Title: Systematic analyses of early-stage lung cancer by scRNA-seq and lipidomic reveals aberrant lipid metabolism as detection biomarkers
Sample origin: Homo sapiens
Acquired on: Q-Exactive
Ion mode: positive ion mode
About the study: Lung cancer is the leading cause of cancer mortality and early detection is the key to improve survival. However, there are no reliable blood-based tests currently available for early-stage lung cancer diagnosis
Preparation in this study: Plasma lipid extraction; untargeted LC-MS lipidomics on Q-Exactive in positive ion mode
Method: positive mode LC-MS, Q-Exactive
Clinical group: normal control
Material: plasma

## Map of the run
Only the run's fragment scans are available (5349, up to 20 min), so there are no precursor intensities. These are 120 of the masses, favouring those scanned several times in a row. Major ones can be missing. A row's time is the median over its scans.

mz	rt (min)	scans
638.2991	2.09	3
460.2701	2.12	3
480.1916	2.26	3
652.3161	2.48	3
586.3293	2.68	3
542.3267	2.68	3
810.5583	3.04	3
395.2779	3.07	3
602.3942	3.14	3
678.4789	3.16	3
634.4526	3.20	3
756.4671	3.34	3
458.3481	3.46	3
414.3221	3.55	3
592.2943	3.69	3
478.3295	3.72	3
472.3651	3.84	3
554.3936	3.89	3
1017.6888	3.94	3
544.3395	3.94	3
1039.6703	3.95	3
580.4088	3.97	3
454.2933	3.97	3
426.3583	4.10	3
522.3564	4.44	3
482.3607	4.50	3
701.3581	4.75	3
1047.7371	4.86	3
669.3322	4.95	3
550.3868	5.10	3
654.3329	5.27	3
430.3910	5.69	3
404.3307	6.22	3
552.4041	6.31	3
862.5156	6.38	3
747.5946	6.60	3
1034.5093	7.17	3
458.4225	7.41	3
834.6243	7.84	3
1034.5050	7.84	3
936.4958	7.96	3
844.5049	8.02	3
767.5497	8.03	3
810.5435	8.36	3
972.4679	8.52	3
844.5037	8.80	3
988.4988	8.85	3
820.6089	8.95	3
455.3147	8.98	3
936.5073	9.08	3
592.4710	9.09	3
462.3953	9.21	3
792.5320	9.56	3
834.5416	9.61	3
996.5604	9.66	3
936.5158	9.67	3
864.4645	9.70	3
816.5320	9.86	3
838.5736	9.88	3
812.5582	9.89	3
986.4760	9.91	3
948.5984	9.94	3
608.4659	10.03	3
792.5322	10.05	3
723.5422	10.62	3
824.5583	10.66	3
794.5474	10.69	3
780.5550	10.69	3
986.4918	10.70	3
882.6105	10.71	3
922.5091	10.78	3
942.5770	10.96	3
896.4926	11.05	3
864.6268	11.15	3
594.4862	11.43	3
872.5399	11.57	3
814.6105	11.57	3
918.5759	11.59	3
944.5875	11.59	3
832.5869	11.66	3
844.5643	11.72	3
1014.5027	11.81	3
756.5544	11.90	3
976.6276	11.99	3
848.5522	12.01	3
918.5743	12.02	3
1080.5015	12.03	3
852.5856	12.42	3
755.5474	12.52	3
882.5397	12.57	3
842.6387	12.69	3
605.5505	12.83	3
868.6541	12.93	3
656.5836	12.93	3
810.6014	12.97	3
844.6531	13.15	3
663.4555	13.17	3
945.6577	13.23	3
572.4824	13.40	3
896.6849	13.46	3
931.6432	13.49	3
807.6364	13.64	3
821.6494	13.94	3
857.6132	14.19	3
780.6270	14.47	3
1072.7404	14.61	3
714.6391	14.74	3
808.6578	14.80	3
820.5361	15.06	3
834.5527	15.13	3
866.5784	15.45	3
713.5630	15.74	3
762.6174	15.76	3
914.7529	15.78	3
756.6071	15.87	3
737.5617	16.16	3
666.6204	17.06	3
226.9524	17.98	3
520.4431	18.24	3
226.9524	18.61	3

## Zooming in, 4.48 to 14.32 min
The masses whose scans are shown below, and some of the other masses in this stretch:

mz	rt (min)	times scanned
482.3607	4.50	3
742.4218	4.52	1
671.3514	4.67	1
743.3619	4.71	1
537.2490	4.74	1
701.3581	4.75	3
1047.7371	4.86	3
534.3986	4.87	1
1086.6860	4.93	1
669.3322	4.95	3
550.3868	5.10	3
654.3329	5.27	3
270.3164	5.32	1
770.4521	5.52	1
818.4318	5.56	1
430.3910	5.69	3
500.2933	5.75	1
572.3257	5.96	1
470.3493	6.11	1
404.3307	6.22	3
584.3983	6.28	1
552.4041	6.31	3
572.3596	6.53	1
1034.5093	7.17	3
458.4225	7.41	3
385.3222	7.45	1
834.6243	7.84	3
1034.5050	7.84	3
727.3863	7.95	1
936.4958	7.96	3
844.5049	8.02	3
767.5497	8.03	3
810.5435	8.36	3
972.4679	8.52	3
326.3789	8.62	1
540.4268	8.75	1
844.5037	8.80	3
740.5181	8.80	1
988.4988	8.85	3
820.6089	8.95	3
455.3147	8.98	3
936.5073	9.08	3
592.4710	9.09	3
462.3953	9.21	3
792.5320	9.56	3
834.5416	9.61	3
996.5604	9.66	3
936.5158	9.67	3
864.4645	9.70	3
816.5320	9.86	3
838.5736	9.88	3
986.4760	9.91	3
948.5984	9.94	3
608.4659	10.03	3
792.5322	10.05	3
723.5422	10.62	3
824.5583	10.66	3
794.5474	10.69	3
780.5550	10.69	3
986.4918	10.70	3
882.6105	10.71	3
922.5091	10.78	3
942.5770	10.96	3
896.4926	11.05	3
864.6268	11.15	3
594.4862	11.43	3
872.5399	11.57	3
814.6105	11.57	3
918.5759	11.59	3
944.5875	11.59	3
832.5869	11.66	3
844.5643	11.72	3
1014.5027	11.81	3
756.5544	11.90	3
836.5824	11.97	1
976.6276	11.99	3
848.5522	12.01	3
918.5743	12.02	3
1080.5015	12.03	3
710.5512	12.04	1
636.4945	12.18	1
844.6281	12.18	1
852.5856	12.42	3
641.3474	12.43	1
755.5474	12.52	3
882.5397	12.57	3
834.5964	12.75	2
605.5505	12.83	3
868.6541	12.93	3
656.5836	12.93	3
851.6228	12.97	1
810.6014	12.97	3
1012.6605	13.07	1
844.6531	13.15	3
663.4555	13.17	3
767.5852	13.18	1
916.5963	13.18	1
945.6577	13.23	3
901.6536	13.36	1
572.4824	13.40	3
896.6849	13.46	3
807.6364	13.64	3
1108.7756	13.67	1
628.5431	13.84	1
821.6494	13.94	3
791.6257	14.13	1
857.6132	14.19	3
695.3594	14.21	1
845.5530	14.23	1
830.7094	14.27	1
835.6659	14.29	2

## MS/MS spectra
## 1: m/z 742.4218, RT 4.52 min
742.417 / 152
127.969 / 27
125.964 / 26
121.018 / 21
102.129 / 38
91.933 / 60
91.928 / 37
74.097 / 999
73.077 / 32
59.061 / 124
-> Fragments with one fitting formula: 74.097 C4H12N+, 59.061 C2H7N2+.

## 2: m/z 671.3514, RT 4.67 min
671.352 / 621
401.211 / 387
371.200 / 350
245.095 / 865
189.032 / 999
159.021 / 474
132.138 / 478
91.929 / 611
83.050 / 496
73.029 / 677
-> Fragments with one fitting formula: 132.138 C7H18NO+, 73.029 C3H5O2+. Ranked ion formulas (unconfirmed): C41H48N2NaO5+ 0.09.

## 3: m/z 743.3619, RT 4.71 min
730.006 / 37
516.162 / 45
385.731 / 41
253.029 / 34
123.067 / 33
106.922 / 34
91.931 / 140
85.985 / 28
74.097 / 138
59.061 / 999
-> Fragments with one fitting formula: 74.097 C4H12N+, 59.061 C2H7N2+.

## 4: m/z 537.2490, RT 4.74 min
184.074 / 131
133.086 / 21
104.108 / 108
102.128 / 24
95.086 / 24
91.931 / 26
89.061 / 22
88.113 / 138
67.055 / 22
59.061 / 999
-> Fragments with one fitting formula: 104.108 C5H14NO+, 88.113 C5H14N+, 59.061 C2H7N2+.

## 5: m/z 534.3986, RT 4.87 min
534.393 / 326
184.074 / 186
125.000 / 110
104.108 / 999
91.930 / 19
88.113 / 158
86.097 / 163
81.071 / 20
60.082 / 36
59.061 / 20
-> Likely the lipid LPC O-20:2 (C28H56NO6P, [M+H]+).
Fragment ions:
  86.097 C5H12N+
  88.113 C5H14N+
  104.108 C5H14NO+
  125.000 C2H6O4P+
  534.393 C28H57NO6P+ (precursor)

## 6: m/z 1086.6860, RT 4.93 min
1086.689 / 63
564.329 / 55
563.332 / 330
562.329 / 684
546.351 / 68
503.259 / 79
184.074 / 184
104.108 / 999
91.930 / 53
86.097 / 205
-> Fragments with one fitting formula: 104.108 C5H14NO+, 86.097 C5H12N+. Often a marker: 104.108 (choline); isomers are possible.

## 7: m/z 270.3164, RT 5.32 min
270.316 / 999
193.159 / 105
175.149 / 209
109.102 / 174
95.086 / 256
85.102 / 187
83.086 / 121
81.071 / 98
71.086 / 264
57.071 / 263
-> The ion is C18H40N+.

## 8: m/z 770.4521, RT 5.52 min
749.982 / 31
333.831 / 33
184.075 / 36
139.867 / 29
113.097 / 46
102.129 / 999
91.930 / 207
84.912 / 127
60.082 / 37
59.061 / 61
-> Fragments with one fitting formula: 102.129 C6H16N+, 59.061 C2H7N2+.

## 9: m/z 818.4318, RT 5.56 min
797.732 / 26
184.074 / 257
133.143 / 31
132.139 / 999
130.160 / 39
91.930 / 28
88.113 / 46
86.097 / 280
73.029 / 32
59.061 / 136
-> Fragments with one fitting formula: 132.139 C7H18NO+, 86.097 C5H12N+, 59.061 C2H7N2+.

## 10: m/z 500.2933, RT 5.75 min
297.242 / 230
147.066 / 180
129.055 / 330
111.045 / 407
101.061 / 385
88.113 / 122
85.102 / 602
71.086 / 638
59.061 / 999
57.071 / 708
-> Fragments with one fitting formula: 88.113 C5H14N+, 85.102 C6H13+, 71.086 C5H11+, 59.061 C2H7N2+, 57.071 C4H9+.

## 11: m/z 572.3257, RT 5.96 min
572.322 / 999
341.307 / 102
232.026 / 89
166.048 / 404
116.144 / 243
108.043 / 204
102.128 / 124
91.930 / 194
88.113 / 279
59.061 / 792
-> Fragments with one fitting formula: 116.144 C7H18N+, 102.128 C6H16N+, 88.113 C5H14N+, 59.061 C2H7N2+.

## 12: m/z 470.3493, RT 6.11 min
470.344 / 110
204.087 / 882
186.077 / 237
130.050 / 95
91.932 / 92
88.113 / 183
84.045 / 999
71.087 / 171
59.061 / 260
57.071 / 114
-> Likely CCCCCCCCCCCCCCCCCC(=O)OCC(O)COC(=O)C1CCC(=O)N1 or a close isomer (C26H47NO6, [M+H]+).
Fragment ions:
  57.071 C4H9+
  71.087 C5H11+
  84.045 C4H6NO+
  88.113 C5H14N+
  130.050 C5H8NO3+
  186.077 C8H12NO4+
  204.087 C8H14NO5+

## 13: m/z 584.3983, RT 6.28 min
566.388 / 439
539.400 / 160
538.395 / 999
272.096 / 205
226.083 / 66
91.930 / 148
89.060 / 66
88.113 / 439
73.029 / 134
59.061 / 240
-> Mass differences fit H2O to 566.388, CH2O2 to 538.395. Fragments with one fitting formula: 89.060 C4H9O2+, 88.113 C5H14N+, 73.029 C3H5O2+, 59.061 C2H7N2+.

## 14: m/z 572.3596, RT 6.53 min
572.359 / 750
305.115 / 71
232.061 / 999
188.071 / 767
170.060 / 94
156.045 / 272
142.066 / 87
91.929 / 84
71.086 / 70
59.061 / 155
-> Fragments with one fitting formula: 71.086 C5H11+, 59.061 C2H7N2+.

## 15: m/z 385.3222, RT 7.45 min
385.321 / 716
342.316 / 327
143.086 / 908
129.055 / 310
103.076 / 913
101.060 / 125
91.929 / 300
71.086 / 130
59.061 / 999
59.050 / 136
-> Mass differences fit HNCO to 342.316. Fragments with one fitting formula: 71.086 C5H11+, 59.061 C2H7N2+, 59.050 C3H7O+.

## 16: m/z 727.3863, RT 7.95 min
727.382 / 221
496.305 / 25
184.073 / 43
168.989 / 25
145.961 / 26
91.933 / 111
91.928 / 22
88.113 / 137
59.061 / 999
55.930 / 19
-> Fragments with one fitting formula: 88.113 C5H14N+, 59.061 C2H7N2+.

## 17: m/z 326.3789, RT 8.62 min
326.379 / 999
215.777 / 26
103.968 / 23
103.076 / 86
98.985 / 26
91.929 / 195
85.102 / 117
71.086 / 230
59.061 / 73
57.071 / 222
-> Ion formula probably C22H48N+. Likely class: Organonitrogen compounds. This scan alone may not settle the call.
Fragment ions:
  57.071 C4H9+
  71.086 C5H11+
  85.102 C6H13+
  326.379 C22H48N+ (precursor)

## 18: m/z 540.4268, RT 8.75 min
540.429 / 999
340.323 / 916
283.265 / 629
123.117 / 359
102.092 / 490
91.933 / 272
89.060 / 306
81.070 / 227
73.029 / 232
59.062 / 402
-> Ion formula probably C31H58NO6+.
Fragment ions:
  73.029 C3H5O2+
  81.070 C6H9+
  102.092 C5H12NO+
  123.117 C9H15+
  283.265 C18H35O2+
  340.323 C21H42NO2+
  540.429 C31H58NO6+ (precursor)

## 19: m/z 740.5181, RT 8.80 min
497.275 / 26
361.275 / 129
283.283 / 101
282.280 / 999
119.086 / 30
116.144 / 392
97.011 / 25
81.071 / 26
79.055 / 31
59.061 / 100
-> Tentatively CCC=CCC=CCC=CCC=CCCCCCCC(=O)OCC(O)COP(=O)(O)OCCNC(=O)CCCCCCCCCCCCCCC or a related isomer (C41H74NO8P, [M+H]+).
Fragment ions:
  116.144 C7H18N+
  282.280 C18H36NO+
  361.275 C23H37O3+

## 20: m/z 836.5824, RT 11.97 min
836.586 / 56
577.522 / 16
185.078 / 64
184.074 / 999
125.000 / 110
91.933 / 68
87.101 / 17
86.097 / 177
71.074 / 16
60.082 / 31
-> Ion formula probably C47H83NO9P+.
Fragment ions:
  86.097 C5H12N+
  125.000 C2H6O4P+
  836.586 C47H83NO9P+ (precursor)

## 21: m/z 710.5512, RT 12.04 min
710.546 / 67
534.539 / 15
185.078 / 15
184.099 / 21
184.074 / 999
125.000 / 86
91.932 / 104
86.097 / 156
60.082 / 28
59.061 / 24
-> C41H77NO6P+; most likely C41H78NO7P as [M+H-H2O]+. No structure assigned.
Fragment ions:
  86.097 C5H12N+
  125.000 C2H6O4P+
  710.546 C41H77NO6P+ (precursor)

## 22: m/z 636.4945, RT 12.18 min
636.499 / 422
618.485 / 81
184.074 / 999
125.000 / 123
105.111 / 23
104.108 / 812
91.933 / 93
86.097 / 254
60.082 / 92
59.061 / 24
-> A weak lead: LPC 26:0, C34H70NO7P, [M+H]+.
Fragment ions:
  60.082 C3H10N+
  86.097 C5H12N+
  104.108 C5H14NO+
  125.000 C2H6O4P+
  618.485 C34H69NO6P+
  636.499 C34H71NO7P+ (precursor)

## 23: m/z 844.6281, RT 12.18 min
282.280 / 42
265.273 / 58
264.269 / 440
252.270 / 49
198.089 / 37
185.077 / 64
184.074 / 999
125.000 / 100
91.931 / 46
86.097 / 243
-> A weak lead: PC O-42:8, C50H86NO7P, [M+H]+.
Fragment ions:
  86.097 C5H12N+
  125.000 C2H6O4P+
  252.270 C17H34N+
  264.269 C18H34N+
  282.280 C18H36NO+

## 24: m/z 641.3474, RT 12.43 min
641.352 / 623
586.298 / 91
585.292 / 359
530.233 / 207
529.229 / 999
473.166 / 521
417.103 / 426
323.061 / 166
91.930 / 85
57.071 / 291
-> Mass differences fit C4H8 to 585.292. Fragments with one fitting formula: 57.071 C4H9+.

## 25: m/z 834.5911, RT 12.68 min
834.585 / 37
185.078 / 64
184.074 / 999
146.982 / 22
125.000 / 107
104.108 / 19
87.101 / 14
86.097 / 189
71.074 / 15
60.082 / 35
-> A weak lead: PC 36:2;O3, C44H84NO11P, [M+H]+.
Fragment ions:
  86.097 C5H12N+
  125.000 C2H6O4P+
  834.585 C44H85NO11P+ (precursor)

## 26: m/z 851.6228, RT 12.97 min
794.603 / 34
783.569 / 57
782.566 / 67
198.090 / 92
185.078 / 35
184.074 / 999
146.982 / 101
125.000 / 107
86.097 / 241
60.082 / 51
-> Ion formula probably C48H88N2O8P+. Another ion of the same compound would help confirm this.
Fragment ions:
  60.082 C3H10N+
  86.097 C5H12N+
  198.090 C6H17NO4P+
  783.569 C43H80N2O8P+

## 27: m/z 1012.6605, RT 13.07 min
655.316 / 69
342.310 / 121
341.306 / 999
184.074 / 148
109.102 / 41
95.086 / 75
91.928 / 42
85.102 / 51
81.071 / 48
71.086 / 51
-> Fragments with one fitting formula: 95.086 C7H11+, 85.102 C6H13+, 71.086 C5H11+.

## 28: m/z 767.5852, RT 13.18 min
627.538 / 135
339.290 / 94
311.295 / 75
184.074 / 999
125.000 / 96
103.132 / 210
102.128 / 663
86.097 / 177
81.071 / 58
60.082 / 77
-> Fragments with one fitting formula: 102.128 C6H16N+, 86.097 C5H12N+, 81.071 C6H9+, 60.082 C3H10N+.

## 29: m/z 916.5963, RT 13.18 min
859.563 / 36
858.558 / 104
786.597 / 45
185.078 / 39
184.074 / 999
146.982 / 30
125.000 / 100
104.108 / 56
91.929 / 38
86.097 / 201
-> Fragments with one fitting formula: 104.108 C5H14NO+, 86.097 C5H12N+.

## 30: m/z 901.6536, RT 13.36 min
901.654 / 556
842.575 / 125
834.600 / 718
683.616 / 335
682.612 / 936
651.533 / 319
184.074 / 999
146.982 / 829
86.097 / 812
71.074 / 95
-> Fragments with one fitting formula: 86.097 C5H12N+.

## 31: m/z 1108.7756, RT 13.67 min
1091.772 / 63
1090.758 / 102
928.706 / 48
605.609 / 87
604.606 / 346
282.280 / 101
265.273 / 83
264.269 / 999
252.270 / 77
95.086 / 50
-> C58H110NO18+; most likely C58H109NO18 as [M+H]+. No structure assigned. Likely class: Sphingolipids.
Fragment ions:
  95.086 C7H11+
  252.270 C17H34N+
  264.269 C18H34N+
  282.280 C18H36NO+
Possible structures for C58H109NO18 [M+H]+ (probability):
  CCCCCCCCCCCCCC=CC(O)C(COC1OC(CO)C(OC2OC(CO)C(OC3OC(CO)C(O)C(O)C3O)C(O)C2O)C(O)C1O)NC(=O)CCCCCCCCCCCCCCCCCCCCC (0.23)
  iGb3Cer d18:1/22:0, CCCCCCCCCCCCCC=CC(O)C(COC1OC(CO)C(OC2OC(CO)C(O)C(OC3OC(CO)C(O)C(O)C3O)C2O)C(O)C1O)NC(=O)CCCCCCCCCCCCCCCCCCCCC (0.11)
  CCCCCCCCCCCCCC=CC(O)C(COC1OC(COC2OC(CO)C(OC3OC(CO)C(O)C(O)C3O)C(O)C2O)C(O)C(O)C1O)NC(=O)CCCCCCCCCCCCCCCCCCCCC (0.04)
  not listed (0.62)

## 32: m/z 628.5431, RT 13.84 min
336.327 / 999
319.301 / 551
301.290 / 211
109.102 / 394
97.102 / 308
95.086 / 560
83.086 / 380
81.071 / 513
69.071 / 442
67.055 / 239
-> Fragments with one fitting formula: 109.102 C8H13+, 97.102 C7H13+, 95.086 C7H11+, 83.086 C6H11+, 81.071 C6H9+, 69.071 C5H9+, 67.055 C5H7+.

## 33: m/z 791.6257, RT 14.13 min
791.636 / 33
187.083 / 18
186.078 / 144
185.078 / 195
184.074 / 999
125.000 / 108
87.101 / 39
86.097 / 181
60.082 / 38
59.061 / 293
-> Fragments with one fitting formula: 86.097 C5H12N+, 59.061 C2H7N2+.

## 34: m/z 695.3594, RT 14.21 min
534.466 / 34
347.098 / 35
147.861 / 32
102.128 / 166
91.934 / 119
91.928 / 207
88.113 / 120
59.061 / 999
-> Fragments with one fitting formula: 102.128 C6H16N+, 88.113 C5H14N+, 59.061 C2H7N2+.

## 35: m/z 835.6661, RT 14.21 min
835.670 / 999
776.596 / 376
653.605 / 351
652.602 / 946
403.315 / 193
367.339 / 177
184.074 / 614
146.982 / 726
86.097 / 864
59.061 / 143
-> [M+Na]+ of SM 42:2;O2, C47H93N2O6P.
Fragment ions:
  59.061 C2H7N2+
  86.097 C5H12N+
  776.596 C44H84NNaO6P+
  835.670 C47H93N2NaO6P+ (precursor)

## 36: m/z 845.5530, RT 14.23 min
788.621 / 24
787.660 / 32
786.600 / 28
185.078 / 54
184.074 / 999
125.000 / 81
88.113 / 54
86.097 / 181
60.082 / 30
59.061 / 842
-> Fragments with one fitting formula: 88.113 C5H14N+, 86.097 C5H12N+, 59.061 C2H7N2+.

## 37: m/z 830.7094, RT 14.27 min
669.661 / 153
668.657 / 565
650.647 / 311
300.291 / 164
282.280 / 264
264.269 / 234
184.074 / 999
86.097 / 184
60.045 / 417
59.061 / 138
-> Appears at about the same time as scan 35, and together they fit one molecule, C47H93N2O6P, as [M+Na]+ there and [M+NH4]+ here. Without that clue: Mass differences fit C6H10O5 to 668.657, C6H12O6 to 650.647. Fragments with one fitting formula: 86.097 C5H12N+, 60.045 C2H6NO+, 59.061 C2H7N2+.

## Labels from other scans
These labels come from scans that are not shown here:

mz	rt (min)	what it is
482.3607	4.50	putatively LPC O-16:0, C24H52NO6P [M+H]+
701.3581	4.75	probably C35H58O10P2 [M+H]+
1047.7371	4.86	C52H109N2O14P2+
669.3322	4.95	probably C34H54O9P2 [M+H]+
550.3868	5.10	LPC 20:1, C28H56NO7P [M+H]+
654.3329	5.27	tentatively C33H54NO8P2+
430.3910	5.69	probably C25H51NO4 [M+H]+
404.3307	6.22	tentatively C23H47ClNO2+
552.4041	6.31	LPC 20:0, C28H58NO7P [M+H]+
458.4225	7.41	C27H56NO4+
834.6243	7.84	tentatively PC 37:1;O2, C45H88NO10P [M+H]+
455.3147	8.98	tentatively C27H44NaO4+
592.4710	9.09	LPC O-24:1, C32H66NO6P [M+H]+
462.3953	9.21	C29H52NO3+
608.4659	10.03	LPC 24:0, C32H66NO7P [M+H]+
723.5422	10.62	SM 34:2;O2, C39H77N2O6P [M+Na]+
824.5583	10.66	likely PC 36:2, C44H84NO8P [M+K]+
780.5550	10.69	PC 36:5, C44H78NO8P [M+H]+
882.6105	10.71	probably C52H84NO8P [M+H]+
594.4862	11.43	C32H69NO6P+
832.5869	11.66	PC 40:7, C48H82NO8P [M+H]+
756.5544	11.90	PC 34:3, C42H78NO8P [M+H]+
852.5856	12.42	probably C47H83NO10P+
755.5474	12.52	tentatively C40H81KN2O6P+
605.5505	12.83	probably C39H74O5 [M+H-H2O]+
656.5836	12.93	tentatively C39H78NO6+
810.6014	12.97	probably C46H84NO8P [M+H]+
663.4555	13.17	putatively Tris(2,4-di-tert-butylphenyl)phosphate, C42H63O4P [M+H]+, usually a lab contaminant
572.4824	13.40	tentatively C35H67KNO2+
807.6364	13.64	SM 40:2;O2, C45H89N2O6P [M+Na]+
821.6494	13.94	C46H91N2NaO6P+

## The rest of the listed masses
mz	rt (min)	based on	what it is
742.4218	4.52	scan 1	unknown
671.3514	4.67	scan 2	unknown
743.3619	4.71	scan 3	unknown
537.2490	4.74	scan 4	unknown
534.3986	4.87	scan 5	likely LPC O-20:2, C28H56NO6P [M+H]+
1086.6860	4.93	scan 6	unknown
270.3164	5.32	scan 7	probably C18H40N+
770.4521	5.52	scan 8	unknown
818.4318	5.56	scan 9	unknown
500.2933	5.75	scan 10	unknown
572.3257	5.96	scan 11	unknown
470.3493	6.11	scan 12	likely CCCCCCCCCCCCCCCCCC(=O)OCC(O)COC(=O)C1CCC(=O)N1 or an isomer, C26H47NO6 [M+H]+
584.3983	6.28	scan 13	unknown
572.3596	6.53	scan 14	unknown
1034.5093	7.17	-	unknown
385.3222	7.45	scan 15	unknown
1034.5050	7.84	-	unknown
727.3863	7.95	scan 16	unknown
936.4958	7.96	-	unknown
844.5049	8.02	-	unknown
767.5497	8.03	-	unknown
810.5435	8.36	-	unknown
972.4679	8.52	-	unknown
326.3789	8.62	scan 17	tentatively C22H48N+
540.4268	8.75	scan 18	tentatively C31H58NO6+
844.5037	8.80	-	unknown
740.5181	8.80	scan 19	tentatively CCC=CCC=CCC=CCC=CCCCCCCC(=O)OCC(O)COP(=O)(O)OCCNC(=O)CCCCCCCCCCCCCCC or an isomer, C41H74NO8P [M+H]+
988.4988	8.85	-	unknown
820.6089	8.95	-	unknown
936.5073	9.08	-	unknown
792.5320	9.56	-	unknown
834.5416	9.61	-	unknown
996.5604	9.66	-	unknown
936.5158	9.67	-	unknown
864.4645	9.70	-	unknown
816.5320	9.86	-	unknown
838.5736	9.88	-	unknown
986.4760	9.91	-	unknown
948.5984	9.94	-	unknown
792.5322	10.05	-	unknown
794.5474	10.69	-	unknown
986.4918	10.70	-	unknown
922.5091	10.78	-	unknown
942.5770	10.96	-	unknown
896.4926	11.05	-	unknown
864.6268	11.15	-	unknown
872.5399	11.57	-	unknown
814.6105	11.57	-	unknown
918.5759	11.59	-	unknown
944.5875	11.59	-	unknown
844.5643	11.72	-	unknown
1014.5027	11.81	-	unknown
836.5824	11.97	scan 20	tentatively C47H83NO9P+
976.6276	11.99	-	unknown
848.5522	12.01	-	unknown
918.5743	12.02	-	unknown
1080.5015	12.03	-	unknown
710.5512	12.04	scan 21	probably C41H78NO7P [M+H-H2O]+
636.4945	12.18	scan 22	tentatively LPC 26:0, C34H70NO7P [M+H]+
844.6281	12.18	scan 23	tentatively PC O-42:8, C50H86NO7P [M+H]+
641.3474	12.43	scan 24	unknown
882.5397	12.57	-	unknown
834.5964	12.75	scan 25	tentatively PC 36:2;O3, C44H84NO11P [M+H]+
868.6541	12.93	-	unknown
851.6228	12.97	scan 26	tentatively C48H88N2O8P+
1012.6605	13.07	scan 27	unknown
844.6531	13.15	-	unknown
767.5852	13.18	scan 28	unknown
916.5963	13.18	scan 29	unknown
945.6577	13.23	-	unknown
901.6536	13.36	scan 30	unknown
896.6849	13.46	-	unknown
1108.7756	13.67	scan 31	probably C58H109NO18 [M+H]+
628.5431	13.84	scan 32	unknown
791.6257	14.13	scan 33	unknown
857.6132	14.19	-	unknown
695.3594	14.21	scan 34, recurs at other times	unknown (perhaps background, or a peak's tail)
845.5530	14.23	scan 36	unknown
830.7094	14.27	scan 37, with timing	probably [M+NH4]+ of the molecule that gives 835.6659 (SM 42:2;O2)
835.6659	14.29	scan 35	SM 42:2;O2, C47H93N2O6P [M+Na]+

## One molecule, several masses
- At 14.29 min, 2 masses probably come from one molecule, SM 42:2;O2 (C47H93N2O6P): 835.6659 [M+Na]+ and 830.7094 [M+NH4]+.